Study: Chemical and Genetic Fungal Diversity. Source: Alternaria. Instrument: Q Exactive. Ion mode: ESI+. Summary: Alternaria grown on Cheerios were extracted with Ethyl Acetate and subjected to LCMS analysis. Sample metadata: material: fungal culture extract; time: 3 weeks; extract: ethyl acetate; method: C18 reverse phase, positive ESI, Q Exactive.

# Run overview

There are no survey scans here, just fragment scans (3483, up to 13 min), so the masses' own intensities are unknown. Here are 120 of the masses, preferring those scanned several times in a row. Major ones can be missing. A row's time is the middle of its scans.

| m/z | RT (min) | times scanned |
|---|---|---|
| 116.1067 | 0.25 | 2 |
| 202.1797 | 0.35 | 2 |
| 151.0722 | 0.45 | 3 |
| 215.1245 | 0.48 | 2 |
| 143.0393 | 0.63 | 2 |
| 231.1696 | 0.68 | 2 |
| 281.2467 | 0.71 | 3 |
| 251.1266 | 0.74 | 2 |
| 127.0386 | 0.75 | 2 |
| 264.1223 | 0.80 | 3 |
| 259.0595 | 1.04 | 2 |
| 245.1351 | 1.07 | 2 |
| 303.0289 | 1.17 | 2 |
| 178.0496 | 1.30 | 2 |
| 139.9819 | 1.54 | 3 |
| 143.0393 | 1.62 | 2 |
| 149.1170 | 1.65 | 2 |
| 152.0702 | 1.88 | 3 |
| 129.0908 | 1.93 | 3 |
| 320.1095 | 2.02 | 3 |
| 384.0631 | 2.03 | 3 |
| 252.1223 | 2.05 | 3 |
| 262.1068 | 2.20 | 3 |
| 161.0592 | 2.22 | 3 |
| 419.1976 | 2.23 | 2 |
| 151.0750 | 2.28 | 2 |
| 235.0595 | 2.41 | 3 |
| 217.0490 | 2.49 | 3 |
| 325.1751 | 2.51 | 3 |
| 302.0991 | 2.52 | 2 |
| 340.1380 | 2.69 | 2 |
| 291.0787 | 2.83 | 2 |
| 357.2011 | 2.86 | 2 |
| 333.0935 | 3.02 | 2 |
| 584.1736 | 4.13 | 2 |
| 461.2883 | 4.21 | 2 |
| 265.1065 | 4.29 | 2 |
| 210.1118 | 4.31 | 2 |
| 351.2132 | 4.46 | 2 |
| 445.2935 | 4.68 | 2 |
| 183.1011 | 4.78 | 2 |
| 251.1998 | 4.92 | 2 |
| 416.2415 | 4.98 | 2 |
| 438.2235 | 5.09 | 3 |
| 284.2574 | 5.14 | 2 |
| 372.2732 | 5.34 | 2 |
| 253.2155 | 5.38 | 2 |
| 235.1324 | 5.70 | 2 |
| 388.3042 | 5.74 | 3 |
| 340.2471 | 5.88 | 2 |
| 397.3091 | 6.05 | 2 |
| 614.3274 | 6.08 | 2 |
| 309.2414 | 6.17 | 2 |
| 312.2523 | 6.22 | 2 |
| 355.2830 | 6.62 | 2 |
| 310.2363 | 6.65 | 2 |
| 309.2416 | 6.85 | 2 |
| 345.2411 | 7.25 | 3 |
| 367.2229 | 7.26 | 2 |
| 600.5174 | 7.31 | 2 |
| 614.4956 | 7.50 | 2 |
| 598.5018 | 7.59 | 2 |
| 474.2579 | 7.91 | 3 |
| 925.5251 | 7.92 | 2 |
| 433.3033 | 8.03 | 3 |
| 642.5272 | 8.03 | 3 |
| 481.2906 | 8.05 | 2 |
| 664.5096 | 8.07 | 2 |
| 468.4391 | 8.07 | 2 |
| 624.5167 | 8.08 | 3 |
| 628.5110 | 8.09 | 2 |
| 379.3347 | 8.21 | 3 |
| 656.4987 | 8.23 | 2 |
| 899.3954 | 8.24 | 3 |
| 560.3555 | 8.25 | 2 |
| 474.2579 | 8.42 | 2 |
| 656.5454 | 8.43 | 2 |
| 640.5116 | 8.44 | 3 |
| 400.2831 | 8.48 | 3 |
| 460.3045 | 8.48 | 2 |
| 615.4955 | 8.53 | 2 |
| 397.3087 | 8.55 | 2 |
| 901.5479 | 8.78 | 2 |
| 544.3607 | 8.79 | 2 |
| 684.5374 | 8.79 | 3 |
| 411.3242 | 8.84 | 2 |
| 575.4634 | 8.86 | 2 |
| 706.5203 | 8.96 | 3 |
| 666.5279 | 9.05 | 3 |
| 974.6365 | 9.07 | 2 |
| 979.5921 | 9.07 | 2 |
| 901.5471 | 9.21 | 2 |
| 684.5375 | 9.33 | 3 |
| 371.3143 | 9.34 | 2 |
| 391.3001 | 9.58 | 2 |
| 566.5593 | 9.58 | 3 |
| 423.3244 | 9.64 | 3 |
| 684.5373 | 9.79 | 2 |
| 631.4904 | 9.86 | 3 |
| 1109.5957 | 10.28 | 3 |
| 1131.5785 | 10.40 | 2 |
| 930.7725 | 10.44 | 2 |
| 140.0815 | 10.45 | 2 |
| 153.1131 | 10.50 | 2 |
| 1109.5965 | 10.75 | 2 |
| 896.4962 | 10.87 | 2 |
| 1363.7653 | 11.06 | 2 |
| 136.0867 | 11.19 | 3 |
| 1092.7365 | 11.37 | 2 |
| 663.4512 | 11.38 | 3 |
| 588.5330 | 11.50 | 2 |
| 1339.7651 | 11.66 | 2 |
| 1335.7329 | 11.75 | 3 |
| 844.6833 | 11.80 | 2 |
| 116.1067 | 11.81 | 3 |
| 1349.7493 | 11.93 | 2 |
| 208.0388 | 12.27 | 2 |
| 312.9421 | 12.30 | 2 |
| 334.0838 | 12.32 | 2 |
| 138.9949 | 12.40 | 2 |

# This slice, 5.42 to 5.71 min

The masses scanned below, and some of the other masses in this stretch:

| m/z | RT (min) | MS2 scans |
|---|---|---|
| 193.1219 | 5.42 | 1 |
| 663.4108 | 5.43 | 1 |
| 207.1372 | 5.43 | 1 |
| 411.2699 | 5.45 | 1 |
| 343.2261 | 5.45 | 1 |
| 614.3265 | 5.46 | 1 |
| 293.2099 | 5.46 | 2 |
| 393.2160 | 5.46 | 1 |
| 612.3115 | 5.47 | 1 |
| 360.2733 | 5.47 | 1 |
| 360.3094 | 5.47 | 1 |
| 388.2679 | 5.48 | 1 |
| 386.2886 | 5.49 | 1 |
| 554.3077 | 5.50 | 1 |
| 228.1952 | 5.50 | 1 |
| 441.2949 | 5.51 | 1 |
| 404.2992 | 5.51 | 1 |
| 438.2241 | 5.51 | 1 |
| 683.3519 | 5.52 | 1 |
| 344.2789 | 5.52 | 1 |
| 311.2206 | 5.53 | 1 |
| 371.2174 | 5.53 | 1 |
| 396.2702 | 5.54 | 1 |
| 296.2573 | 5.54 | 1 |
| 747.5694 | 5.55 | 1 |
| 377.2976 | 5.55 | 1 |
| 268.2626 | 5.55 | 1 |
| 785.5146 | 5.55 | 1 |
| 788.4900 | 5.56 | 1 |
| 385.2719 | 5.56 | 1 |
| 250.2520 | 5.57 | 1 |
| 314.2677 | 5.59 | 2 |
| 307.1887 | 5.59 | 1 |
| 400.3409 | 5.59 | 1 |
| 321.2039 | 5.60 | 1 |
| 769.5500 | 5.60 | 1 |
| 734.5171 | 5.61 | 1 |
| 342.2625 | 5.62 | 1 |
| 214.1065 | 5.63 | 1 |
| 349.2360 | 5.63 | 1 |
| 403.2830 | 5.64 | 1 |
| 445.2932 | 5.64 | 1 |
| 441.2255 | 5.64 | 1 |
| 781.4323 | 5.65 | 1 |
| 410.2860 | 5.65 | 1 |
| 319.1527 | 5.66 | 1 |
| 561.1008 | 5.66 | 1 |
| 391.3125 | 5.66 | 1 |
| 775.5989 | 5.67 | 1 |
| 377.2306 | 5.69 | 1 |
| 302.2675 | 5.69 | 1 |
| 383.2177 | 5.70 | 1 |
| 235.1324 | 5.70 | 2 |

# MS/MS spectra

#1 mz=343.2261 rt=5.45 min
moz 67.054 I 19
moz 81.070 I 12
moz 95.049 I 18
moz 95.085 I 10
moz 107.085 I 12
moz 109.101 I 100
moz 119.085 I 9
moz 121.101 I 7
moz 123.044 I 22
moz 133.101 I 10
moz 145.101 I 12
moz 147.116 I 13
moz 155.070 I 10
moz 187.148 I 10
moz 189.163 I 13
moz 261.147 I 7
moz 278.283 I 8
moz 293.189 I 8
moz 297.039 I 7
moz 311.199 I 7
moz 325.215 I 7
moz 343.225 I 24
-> The ion is C22H31O3+.
Assigned peaks:
67.054 C5H7+
81.070 C6H9+
95.049 C6H7O+
95.085 C7H11+
107.085 C8H11+
109.101 C8H13+
119.085 C9H11+
123.044 C7H7O2+
133.101 C10H13+
145.101 C11H13+
147.116 C11H15+
155.070 C8H11O3+
187.148 C14H19+
189.163 C14H21+
261.147 C16H21O3+
293.189 C21H25O+
311.199 C21H27O2+
325.215 C22H29O2+
343.225 C22H31O3+ (precursor)

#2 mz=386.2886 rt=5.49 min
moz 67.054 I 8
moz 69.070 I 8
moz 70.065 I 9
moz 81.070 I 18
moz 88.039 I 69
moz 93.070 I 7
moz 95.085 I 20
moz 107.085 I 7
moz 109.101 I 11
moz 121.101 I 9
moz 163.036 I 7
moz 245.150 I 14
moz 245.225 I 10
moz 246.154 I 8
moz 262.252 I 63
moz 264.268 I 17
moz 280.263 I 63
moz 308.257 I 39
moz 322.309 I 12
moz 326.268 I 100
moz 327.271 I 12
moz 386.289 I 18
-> C21H40NO5+; most likely C21H39NO5 as [M+H]+. No structure assigned.
Assigned peaks:
67.054 C5H7+
69.070 C5H9+
70.065 C4H8N+
81.070 C6H9+
88.039 C3H6NO2+
93.070 C7H9+
95.085 C7H11+
107.085 C8H11+
109.101 C8H13+
245.225 C18H29+
262.252 C18H32N+
264.268 C18H34N+
280.263 C18H34NO+
308.257 C19H34NO2+
326.268 C19H36NO3+
386.289 C21H40NO5+ (precursor)

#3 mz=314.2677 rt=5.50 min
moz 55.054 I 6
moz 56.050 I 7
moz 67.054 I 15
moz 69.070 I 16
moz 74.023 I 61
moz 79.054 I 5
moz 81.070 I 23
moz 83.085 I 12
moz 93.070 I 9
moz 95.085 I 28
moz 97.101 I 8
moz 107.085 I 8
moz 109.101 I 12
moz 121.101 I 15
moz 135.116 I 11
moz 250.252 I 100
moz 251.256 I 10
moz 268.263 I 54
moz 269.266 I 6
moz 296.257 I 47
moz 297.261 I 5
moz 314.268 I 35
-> The ion is C18H36NO3+.
Assigned peaks:
55.054 C4H7+
56.050 C3H6N+
67.054 C5H7+
69.070 C5H9+
74.023 C2H4NO2+
79.054 C6H7+
81.070 C6H9+
83.085 C6H11+
93.070 C7H9+
95.085 C7H11+
97.101 C7H13+
107.085 C8H11+
109.101 C8H13+
135.116 C10H15+
250.252 C17H32N+
268.263 C17H34NO+
296.257 C18H34NO2+
314.268 C18H36NO3+ (precursor)

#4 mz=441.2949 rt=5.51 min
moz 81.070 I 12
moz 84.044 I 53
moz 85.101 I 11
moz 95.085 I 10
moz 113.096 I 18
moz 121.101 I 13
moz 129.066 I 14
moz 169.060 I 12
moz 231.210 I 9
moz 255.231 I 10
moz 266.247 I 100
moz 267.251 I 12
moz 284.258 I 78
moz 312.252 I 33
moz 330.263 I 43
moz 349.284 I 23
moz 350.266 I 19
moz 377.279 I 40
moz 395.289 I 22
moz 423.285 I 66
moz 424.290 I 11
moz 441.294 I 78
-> C23H41N2O6+; most likely C23H40N2O6 as [M+H]+. No structure assigned. Likely class: Carboxylic acids and derivatives.
Assigned peaks:
81.070 C6H9+
84.044 C4H6NO+
85.101 C6H13+
95.085 C7H11+
113.096 C7H13O+
129.066 C5H9N2O2+
169.060 C7H9N2O3+
231.210 C17H27+
255.231 C16H31O2+
266.247 C17H32NO+
284.258 C17H34NO2+
312.252 C18H34NO3+
330.263 C18H36NO4+
349.284 C21H37N2O2+
377.279 C22H37N2O3+
395.289 C22H39N2O4+
423.285 C23H39N2O5+
441.294 C23H41N2O6+ (precursor)

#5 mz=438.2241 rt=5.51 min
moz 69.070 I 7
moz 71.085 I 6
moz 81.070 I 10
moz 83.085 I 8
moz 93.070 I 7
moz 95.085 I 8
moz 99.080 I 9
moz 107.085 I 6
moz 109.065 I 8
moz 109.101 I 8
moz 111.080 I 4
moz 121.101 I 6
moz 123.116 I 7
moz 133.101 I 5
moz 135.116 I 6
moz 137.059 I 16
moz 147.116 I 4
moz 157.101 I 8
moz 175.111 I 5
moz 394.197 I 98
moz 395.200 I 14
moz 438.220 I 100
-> C24H33NNaO5+; most likely C24H33NO5 as [M+Na]+. No structure assigned.
Assigned peaks:
69.070 C5H9+
71.085 C5H11+
81.070 C6H9+
83.085 C6H11+
93.070 C7H9+
95.085 C7H11+
99.080 C6H11O+
107.085 C8H11+
109.065 C7H9O+
109.101 C8H13+
111.080 C7H11O+
123.116 C9H15+
133.101 C10H13+
135.116 C10H15+
137.059 C8H9O2+
157.101 C12H13+
175.111 C12H15O+
394.197 C22H29NNaO4+
438.220 C24H33NNaO5+ (precursor)

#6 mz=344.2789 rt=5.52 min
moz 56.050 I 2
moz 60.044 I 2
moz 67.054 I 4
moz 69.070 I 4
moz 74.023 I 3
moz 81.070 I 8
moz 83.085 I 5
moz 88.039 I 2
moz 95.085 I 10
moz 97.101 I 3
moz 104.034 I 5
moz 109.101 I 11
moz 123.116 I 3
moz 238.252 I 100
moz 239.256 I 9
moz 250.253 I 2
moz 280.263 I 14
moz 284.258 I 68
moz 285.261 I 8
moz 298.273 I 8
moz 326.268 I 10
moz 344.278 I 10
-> The ion is C19H38NO4+.
Assigned peaks:
67.054 C5H7+
69.070 C5H9+
81.070 C6H9+
83.085 C6H11+
95.085 C7H11+
104.034 C3H6NO3+
109.101 C8H13+
238.252 C16H32N+
280.263 C18H34NO+
284.258 C17H34NO2+
298.273 C18H36NO2+
326.268 C19H36NO3+
344.278 C19H38NO4+ (precursor)

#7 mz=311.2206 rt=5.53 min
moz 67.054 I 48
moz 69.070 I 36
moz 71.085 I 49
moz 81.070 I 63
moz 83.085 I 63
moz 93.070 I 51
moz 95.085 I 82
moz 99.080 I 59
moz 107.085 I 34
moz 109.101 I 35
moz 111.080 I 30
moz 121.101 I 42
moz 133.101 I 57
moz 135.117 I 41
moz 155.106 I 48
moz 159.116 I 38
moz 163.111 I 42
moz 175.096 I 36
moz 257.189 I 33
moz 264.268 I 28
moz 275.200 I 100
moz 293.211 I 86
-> The ion is C18H31O4+.
Assigned peaks:
67.054 C5H7+
69.070 C5H9+
71.085 C5H11+
81.070 C6H9+
83.085 C6H11+
93.070 C7H9+
95.085 C7H11+
99.080 C6H11O+
107.085 C8H11+
109.101 C8H13+
111.080 C7H11O+
133.101 C10H13+
135.117 C10H15+
155.106 C9H15O2+
159.116 C12H15+
163.111 C11H15O+
175.096 C8H15O4+
257.189 C18H25O+
275.200 C18H27O2+
293.211 C18H29O3+

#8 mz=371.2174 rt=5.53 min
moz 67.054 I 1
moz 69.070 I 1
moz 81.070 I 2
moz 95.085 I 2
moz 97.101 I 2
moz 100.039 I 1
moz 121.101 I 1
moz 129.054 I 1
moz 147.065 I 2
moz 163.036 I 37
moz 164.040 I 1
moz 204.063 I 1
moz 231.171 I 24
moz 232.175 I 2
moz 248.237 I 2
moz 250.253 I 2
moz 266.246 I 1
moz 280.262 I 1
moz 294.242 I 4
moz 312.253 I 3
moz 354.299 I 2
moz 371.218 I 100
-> C21H32NaO4+; most likely C21H32O4 as [M+Na]+. No structure assigned.
Assigned peaks:
81.070 C6H9+
95.085 C7H11+
97.101 C7H13+
129.054 C6H9O3+
147.065 C6H11O4+
163.036 C7H8NaO3+
231.171 C14H24NaO+
371.218 C21H32NaO4+ (precursor)
Structure candidates for C21H32O4 [M+Na]+, most likely first:
ACTG toxin B, CC(C)=CCC=C(C)C1CCC(C)(O)C1CC1=C(O)CCC(O)C1=O 0.06
CC(C)=CCCC(C)C1(O)CCC2(C)OC3=C(CC21)C(=O)C(O)CC3 0.06
Tricycloalternarene I, CC(C)=CCCC(C)(O)C1CCC2(C)OC3=C(CC12)C(=O)C(O)CC3 0.04
other 0.84

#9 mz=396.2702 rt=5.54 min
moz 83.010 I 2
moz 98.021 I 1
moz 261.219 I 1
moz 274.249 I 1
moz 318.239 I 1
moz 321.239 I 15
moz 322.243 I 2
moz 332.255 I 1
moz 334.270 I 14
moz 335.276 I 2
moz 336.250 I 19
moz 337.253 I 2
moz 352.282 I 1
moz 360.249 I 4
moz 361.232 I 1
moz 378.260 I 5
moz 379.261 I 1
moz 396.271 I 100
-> Best ion formula, uncertain: C20H39NNaO5+.
Assigned peaks:
83.010 C2H4NaO2+
318.239 C18H33NNaO2+
321.239 C18H34NaO3+
332.255 C19H35NNaO2+
334.270 C19H37NNaO2+
336.250 C18H35NNaO3+
352.282 C19H39NNaO3+
378.260 C20H37NNaO4+
396.271 C20H39NNaO5+ (precursor)

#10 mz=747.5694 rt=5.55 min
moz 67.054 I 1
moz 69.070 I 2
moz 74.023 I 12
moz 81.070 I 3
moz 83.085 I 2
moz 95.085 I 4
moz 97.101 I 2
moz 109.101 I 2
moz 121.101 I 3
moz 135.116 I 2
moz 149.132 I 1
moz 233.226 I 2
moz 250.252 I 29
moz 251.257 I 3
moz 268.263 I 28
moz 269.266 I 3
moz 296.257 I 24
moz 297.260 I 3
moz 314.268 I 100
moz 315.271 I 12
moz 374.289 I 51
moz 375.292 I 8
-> Best ion formula, uncertain: C40H79N2O10+. This ion alone may not settle the call.
Assigned peaks:
74.023 C2H4NO2+
250.252 C17H32N+
268.263 C17H34NO+
296.257 C18H34NO2+
314.268 C18H36NO3+
374.289 C20H40NO5+

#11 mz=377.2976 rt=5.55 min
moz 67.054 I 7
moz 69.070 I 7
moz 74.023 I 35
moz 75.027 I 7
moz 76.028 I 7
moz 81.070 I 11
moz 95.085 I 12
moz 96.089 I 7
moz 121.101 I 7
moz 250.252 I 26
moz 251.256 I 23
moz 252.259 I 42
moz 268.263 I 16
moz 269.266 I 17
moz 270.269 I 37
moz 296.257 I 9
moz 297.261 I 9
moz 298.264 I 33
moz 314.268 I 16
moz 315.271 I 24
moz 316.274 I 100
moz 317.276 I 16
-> Small ions: 95.085 C7H11+, 81.070 C6H9+, 74.023 C2H4NO2+, 69.070 C5H9+, 67.054 C5H7+. No confident formula. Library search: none.

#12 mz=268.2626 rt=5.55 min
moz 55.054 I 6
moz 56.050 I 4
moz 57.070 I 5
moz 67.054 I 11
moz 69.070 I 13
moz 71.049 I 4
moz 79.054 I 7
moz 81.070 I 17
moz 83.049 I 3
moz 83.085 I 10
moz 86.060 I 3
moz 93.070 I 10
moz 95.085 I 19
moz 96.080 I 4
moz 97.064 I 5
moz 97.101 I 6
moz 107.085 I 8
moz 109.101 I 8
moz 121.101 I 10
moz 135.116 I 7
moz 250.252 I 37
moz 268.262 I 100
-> The ion is C17H34NO+.
Assigned peaks:
55.054 C4H7+
56.050 C3H6N+
57.070 C4H9+
67.054 C5H7+
69.070 C5H9+
71.049 C4H7O+
79.054 C6H7+
81.070 C6H9+
83.049 C5H7O+
83.085 C6H11+
86.060 C4H8NO+
93.070 C7H9+
95.085 C7H11+
96.080 C6H10N+
97.064 C6H9O+
97.101 C7H13+
107.085 C8H11+
109.101 C8H13+
135.116 C10H15+
250.252 C17H32N+
268.262 C17H34NO+ (precursor)

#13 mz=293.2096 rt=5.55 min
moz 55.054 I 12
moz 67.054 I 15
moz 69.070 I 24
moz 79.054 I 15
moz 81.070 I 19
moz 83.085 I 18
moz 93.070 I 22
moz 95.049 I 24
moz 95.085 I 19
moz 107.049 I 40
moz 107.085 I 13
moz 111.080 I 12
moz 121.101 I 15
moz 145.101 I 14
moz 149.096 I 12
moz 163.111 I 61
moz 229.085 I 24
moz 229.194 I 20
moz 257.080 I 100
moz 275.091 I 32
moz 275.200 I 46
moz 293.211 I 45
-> The ion is C18H29O3+.
Assigned peaks:
55.054 C4H7+
67.054 C5H7+
69.070 C5H9+
79.054 C6H7+
81.070 C6H9+
83.085 C6H11+
93.070 C7H9+
95.049 C6H7O+
95.085 C7H11+
107.049 C7H7O+
107.085 C8H11+
111.080 C7H11O+
145.101 C11H13+
149.096 C10H13O+
163.111 C11H15O+
229.194 C17H25+
275.200 C18H27O2+
293.211 C18H29O3+ (precursor)

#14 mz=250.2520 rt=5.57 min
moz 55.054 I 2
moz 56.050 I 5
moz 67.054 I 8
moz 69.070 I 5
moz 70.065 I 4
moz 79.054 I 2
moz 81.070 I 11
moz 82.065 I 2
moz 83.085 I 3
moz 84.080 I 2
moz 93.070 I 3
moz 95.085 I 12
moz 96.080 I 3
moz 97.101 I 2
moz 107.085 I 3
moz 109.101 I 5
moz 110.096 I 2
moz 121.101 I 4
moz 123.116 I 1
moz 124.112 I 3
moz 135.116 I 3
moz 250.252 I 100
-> The ion is C17H32N+.
Assigned peaks:
55.054 C4H7+
56.050 C3H6N+
67.054 C5H7+
69.070 C5H9+
70.065 C4H8N+
79.054 C6H7+
81.070 C6H9+
82.065 C5H8N+
83.085 C6H11+
84.080 C5H10N+
93.070 C7H9+
95.085 C7H11+
96.080 C6H10N+
97.101 C7H13+
107.085 C8H11+
109.101 C8H13+
110.096 C7H12N+
123.116 C9H15+
124.112 C8H14N+
135.116 C10H15+
250.252 C17H32N+ (precursor)

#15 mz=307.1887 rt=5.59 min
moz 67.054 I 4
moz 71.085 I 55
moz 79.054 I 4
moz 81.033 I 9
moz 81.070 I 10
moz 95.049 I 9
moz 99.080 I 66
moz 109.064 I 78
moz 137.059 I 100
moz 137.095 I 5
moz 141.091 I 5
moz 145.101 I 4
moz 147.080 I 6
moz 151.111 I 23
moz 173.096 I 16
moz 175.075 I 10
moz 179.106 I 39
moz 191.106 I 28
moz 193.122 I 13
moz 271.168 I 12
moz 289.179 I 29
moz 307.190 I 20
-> The ion is C18H27O4+.
Assigned peaks:
71.085 C5H11+
81.033 C5H5O+
81.070 C6H9+
95.049 C6H7O+
99.080 C6H11O+
109.064 C7H9O+
137.059 C8H9O2+
137.095 C9H13O+
141.091 C8H13O2+
147.080 C10H11O+
151.111 C10H15O+
173.096 C12H13O+
175.075 C11H11O2+
179.106 C11H15O2+
191.106 C12H15O2+
193.122 C12H17O2+
271.168 C18H23O2+
289.179 C18H25O3+
307.190 C18H27O4+ (precursor)

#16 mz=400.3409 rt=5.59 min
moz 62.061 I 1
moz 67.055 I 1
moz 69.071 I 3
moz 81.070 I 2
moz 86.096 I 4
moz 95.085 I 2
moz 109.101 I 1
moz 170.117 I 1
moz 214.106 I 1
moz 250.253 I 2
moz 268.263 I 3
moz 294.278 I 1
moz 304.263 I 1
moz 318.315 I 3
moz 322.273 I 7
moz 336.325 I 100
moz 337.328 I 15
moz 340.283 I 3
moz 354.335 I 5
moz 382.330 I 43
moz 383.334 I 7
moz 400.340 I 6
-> The ion is C23H46NO4+.
Assigned peaks:
86.096 C5H12N+
322.273 C20H36NO2+
336.325 C22H42NO+
354.335 C22H44NO2+
382.330 C23H44NO3+
400.340 C23H46NO4+ (precursor)

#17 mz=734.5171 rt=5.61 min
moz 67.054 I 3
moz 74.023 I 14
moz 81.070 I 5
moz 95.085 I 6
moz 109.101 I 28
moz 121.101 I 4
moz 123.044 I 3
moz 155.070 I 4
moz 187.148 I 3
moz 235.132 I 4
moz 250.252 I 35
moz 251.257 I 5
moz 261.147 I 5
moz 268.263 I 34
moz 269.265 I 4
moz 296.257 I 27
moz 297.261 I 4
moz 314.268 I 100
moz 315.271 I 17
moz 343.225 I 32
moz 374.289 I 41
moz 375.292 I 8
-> Ranked ion formulas (unconfirmed): C42H72NO9+, score 0.74. Top candidate: [M+H]+ of C42H71NO9. Assuming C42H72NO9+: peaks explained: 374.289 C20H40NO5+, 343.225 C22H31O3+, 314.268 C18H36NO3+, 296.257 C18H34NO2+, 268.263 C17H34NO+, 261.147 C16H21O3+, 250.252 C17H32N+, 235.132 C14H19O3+, 109.101 C8H13+, 95.085 C7H11+, 81.070 C6H9+, 74.023 C2H4NO2+. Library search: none.

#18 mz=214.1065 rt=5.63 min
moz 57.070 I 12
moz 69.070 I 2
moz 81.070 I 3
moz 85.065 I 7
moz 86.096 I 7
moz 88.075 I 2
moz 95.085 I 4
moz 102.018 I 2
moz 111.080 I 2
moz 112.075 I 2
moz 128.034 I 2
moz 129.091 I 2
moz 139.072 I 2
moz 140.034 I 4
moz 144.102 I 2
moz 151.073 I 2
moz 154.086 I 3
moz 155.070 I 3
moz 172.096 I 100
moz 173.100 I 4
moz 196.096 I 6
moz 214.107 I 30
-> The ion is C10H16NO4+.
Assigned peaks:
57.070 C4H9+
85.065 C5H9O+
86.096 C5H12N+
172.096 C8H14NO3+
196.096 C10H14NO3+
214.107 C10H16NO4+ (precursor)

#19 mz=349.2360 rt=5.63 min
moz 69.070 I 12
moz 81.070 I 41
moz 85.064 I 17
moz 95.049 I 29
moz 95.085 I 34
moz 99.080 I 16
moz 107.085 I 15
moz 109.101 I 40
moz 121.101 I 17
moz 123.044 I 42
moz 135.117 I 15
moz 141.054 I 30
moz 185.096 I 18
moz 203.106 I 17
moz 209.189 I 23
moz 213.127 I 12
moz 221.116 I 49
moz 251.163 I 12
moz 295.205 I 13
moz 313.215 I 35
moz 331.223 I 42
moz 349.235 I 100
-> C21H33O4+; most likely C21H32O4 as [M+H]+. No structure assigned. Likely class: Prenol lipids.
Assigned peaks:
69.070 C5H9+
81.070 C6H9+
85.064 C5H9O+
95.049 C6H7O+
95.085 C7H11+
99.080 C6H11O+
107.085 C8H11+
109.101 C8H13+
123.044 C7H7O2+
135.117 C10H15+
141.054 C7H9O3+
185.096 C13H13O+
203.106 C13H15O2+
209.189 C14H25O+
221.116 C13H17O3+
251.163 C15H23O3+
295.205 C21H27O+
313.215 C21H29O2+
349.235 C21H33O4+ (precursor)

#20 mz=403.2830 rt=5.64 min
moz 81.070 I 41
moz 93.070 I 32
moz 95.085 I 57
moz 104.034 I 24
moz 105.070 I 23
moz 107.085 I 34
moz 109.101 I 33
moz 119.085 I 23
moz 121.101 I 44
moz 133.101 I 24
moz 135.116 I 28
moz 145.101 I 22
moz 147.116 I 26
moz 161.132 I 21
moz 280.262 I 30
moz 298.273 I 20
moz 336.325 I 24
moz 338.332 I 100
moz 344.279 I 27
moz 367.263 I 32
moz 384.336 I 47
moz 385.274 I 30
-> The ion is C25H39O4+.
Assigned peaks:
81.070 C6H9+
93.070 C7H9+
95.085 C7H11+
105.070 C8H9+
107.085 C8H11+
109.101 C8H13+
119.085 C9H11+
133.101 C10H13+
135.116 C10H15+
145.101 C11H13+
147.116 C11H15+
161.132 C12H17+
367.263 C25H35O2+
Structure candidates for C25H38O4 [M+H]+, most likely first:
terpestacin, CC1=CCC2(C)C(=O)C(O)=C(C(C)CO)C2CC=C(C)C(O)CCC(C)=CCC1 0.19
other 0.81

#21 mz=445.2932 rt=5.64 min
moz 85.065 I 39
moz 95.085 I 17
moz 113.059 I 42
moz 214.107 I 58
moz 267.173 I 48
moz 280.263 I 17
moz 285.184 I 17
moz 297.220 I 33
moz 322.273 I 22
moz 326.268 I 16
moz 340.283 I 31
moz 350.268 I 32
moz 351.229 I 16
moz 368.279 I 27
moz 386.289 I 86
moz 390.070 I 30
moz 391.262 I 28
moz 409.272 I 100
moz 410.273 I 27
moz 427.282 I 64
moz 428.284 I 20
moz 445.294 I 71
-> C27H41O5+; most likely C27H40O5 as [M+H]+. No structure assigned. A better scan would help confirm this.
Assigned peaks:
85.065 C5H9O+
95.085 C7H11+
113.059 C6H9O2+
267.173 C19H23O+
285.184 C19H25O2+
297.220 C21H29O+
391.262 C27H35O2+
409.272 C27H37O3+
427.282 C27H39O4+
445.294 C27H41O5+ (precursor)

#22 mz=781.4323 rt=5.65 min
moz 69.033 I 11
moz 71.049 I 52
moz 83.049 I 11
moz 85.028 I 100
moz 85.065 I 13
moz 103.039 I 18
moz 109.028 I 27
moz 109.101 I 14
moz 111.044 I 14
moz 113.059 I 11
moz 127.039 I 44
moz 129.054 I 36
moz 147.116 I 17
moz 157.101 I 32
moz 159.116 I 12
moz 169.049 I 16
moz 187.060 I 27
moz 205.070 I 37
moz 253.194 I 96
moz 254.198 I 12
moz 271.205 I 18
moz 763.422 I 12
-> C41H65O14+; most likely C41H64O14 as [M+H]+. No structure assigned. Likely class: Steroids and steroid derivatives.
Assigned peaks:
69.033 C4H5O+
71.049 C4H7O+
83.049 C5H7O+
85.028 C4H5O2+
85.065 C5H9O+
103.039 C4H7O3+
109.028 C6H5O2+
109.101 C8H13+
111.044 C6H7O2+
113.059 C6H9O2+
127.039 C6H7O3+
129.054 C6H9O3+
147.116 C11H15+
157.101 C12H13+
159.116 C12H15+
169.049 C8H9O4+
187.060 C8H11O5+
205.070 C8H13O6+
253.194 C19H25+
271.205 C19H27O+
763.422 C41H63O13+

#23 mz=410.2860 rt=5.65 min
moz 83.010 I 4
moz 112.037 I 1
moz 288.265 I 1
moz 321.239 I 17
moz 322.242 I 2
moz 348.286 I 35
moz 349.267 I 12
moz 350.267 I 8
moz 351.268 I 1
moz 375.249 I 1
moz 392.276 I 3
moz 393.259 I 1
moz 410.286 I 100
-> C21H41NNaO5+; most likely C21H41NO5 as [M+Na]+. No structure assigned.
Assigned peaks:
83.010 C2H4NaO2+
321.239 C18H34NaO3+
348.286 C20H39NNaO2+
350.267 C19H37NNaO3+
392.276 C21H39NNaO4+
410.286 C21H41NNaO5+ (precursor)
Structure candidates for C21H41NO5 [M+Na]+, most likely first:
Mycestericin F, CCCCCCC(=O)CCCCCCCCCCC(O)C(N)(CO)C(=O)O 0.10
CC1NC(CCC(CCCO)CCCCCCC(O)CC(=O)O)CCC1O 0.07
CCCCCCC(O)CCCCCCC=CCC(O)C(O)C(C)(N)C(=O)O (in silico) 0.03
other 0.80

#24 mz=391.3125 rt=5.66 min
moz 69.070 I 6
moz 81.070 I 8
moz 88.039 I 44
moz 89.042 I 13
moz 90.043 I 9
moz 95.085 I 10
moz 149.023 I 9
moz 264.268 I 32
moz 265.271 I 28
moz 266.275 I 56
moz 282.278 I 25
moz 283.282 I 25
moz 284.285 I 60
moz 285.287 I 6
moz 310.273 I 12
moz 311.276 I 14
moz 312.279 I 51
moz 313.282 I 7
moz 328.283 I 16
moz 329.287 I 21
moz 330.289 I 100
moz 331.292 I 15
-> Small ions: 95.085 C7H11+, 88.039 C3H6NO2+, 81.070 C6H9+, 69.070 C5H9+. No confident formula. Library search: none.

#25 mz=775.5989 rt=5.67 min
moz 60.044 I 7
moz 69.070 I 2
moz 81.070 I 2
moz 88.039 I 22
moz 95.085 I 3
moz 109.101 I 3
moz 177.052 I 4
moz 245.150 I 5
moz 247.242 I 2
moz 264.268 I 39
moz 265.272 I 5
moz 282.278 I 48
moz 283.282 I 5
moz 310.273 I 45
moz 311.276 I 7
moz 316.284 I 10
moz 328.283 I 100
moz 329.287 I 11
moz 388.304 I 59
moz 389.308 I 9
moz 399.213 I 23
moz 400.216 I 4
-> Elutes with scan 23, and the two masses fit one molecule, C21H41NO5, as [M+Na]+ there and [2M+H]+ here. From this scan alone: Possibly a dimer of the ion at 388.304. Small ions: 88.039 C3H6NO2+, 60.044 C2H6NO+. No confident formula. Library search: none.

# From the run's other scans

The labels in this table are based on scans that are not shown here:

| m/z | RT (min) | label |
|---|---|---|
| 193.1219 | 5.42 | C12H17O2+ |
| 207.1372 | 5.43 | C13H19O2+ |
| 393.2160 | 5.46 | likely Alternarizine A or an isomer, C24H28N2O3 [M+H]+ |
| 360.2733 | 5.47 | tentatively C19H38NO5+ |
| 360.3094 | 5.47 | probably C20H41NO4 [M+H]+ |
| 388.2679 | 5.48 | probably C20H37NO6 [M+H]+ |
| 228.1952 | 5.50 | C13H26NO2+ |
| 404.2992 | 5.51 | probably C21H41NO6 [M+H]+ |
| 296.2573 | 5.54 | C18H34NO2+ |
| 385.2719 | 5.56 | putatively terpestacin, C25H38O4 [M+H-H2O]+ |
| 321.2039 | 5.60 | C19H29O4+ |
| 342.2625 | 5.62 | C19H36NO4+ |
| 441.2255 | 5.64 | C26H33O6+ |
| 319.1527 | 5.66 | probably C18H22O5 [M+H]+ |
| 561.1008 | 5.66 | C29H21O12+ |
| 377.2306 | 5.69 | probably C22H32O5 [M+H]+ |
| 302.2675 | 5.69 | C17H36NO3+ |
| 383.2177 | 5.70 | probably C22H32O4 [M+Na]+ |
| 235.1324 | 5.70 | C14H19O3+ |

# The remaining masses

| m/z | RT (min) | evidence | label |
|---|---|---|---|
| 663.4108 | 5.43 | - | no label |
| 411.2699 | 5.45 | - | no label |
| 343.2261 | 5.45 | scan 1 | C22H31O3+ |
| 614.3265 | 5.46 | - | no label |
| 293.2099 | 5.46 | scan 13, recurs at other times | C18H29O3+ (perhaps background, or a peak's tail) |
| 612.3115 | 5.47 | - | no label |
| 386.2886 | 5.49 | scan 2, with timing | probably [M+H-H2O]+ of the molecule that gives 404.2992 (C21H41NO6) |
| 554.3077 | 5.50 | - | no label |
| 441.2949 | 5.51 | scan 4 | probably C23H40N2O6 [M+H]+ |
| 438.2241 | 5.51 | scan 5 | probably C24H33NO5 [M+Na]+ |
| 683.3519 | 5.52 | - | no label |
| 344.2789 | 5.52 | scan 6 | C19H38NO4+ |
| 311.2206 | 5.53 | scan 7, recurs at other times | C18H31O4+ (perhaps background, or a peak's tail) |
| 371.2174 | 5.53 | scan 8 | probably C21H32O4 [M+Na]+ |
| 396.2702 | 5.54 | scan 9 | tentatively C20H39NNaO5+ |
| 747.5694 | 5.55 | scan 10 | tentatively C40H79N2O10+ |
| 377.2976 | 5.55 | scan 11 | no label |
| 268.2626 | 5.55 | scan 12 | C17H34NO+ |
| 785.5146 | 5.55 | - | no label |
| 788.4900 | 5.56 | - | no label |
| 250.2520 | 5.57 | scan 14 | C17H32N+ |
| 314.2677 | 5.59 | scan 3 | C18H36NO3+ |
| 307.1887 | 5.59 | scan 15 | C18H27O4+ |
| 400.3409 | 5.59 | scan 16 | C23H46NO4+ |
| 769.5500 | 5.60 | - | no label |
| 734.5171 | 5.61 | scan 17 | no label |
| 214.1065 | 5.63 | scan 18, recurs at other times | C10H16NO4+ (perhaps background, or a peak's tail) |
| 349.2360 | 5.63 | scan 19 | probably C21H32O4 [M+H]+ |
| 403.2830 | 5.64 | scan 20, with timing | probably [M+H]+ of the molecule that gives 385.2719 (putatively terpestacin) |
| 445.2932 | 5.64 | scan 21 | probably C27H40O5 [M+H]+ |
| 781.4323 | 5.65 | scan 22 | probably C41H64O14 [M+H]+ |
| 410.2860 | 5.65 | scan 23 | probably C21H41NO5 [M+Na]+ |
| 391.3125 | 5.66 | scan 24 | no label |
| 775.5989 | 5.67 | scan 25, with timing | probably [2M+H]+ of the molecule that gives 410.2860 (C21H41NO5) |

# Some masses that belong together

- At 5.51 min, 2 masses probably come from one molecule, C21H41NO6: 404.2992 [M+H]+ and 386.2886 [M+H-H2O]+.
- At 5.56 min, 2 masses probably come from one molecule, putatively terpestacin (C25H38O4): 385.2719 [M+H-H2O]+ and 403.2830 [M+H]+.
- At 5.65 min, 2 masses probably come from one molecule, C21H41NO5: 410.2860 [M+Na]+ and 775.5989 [2M+H]+.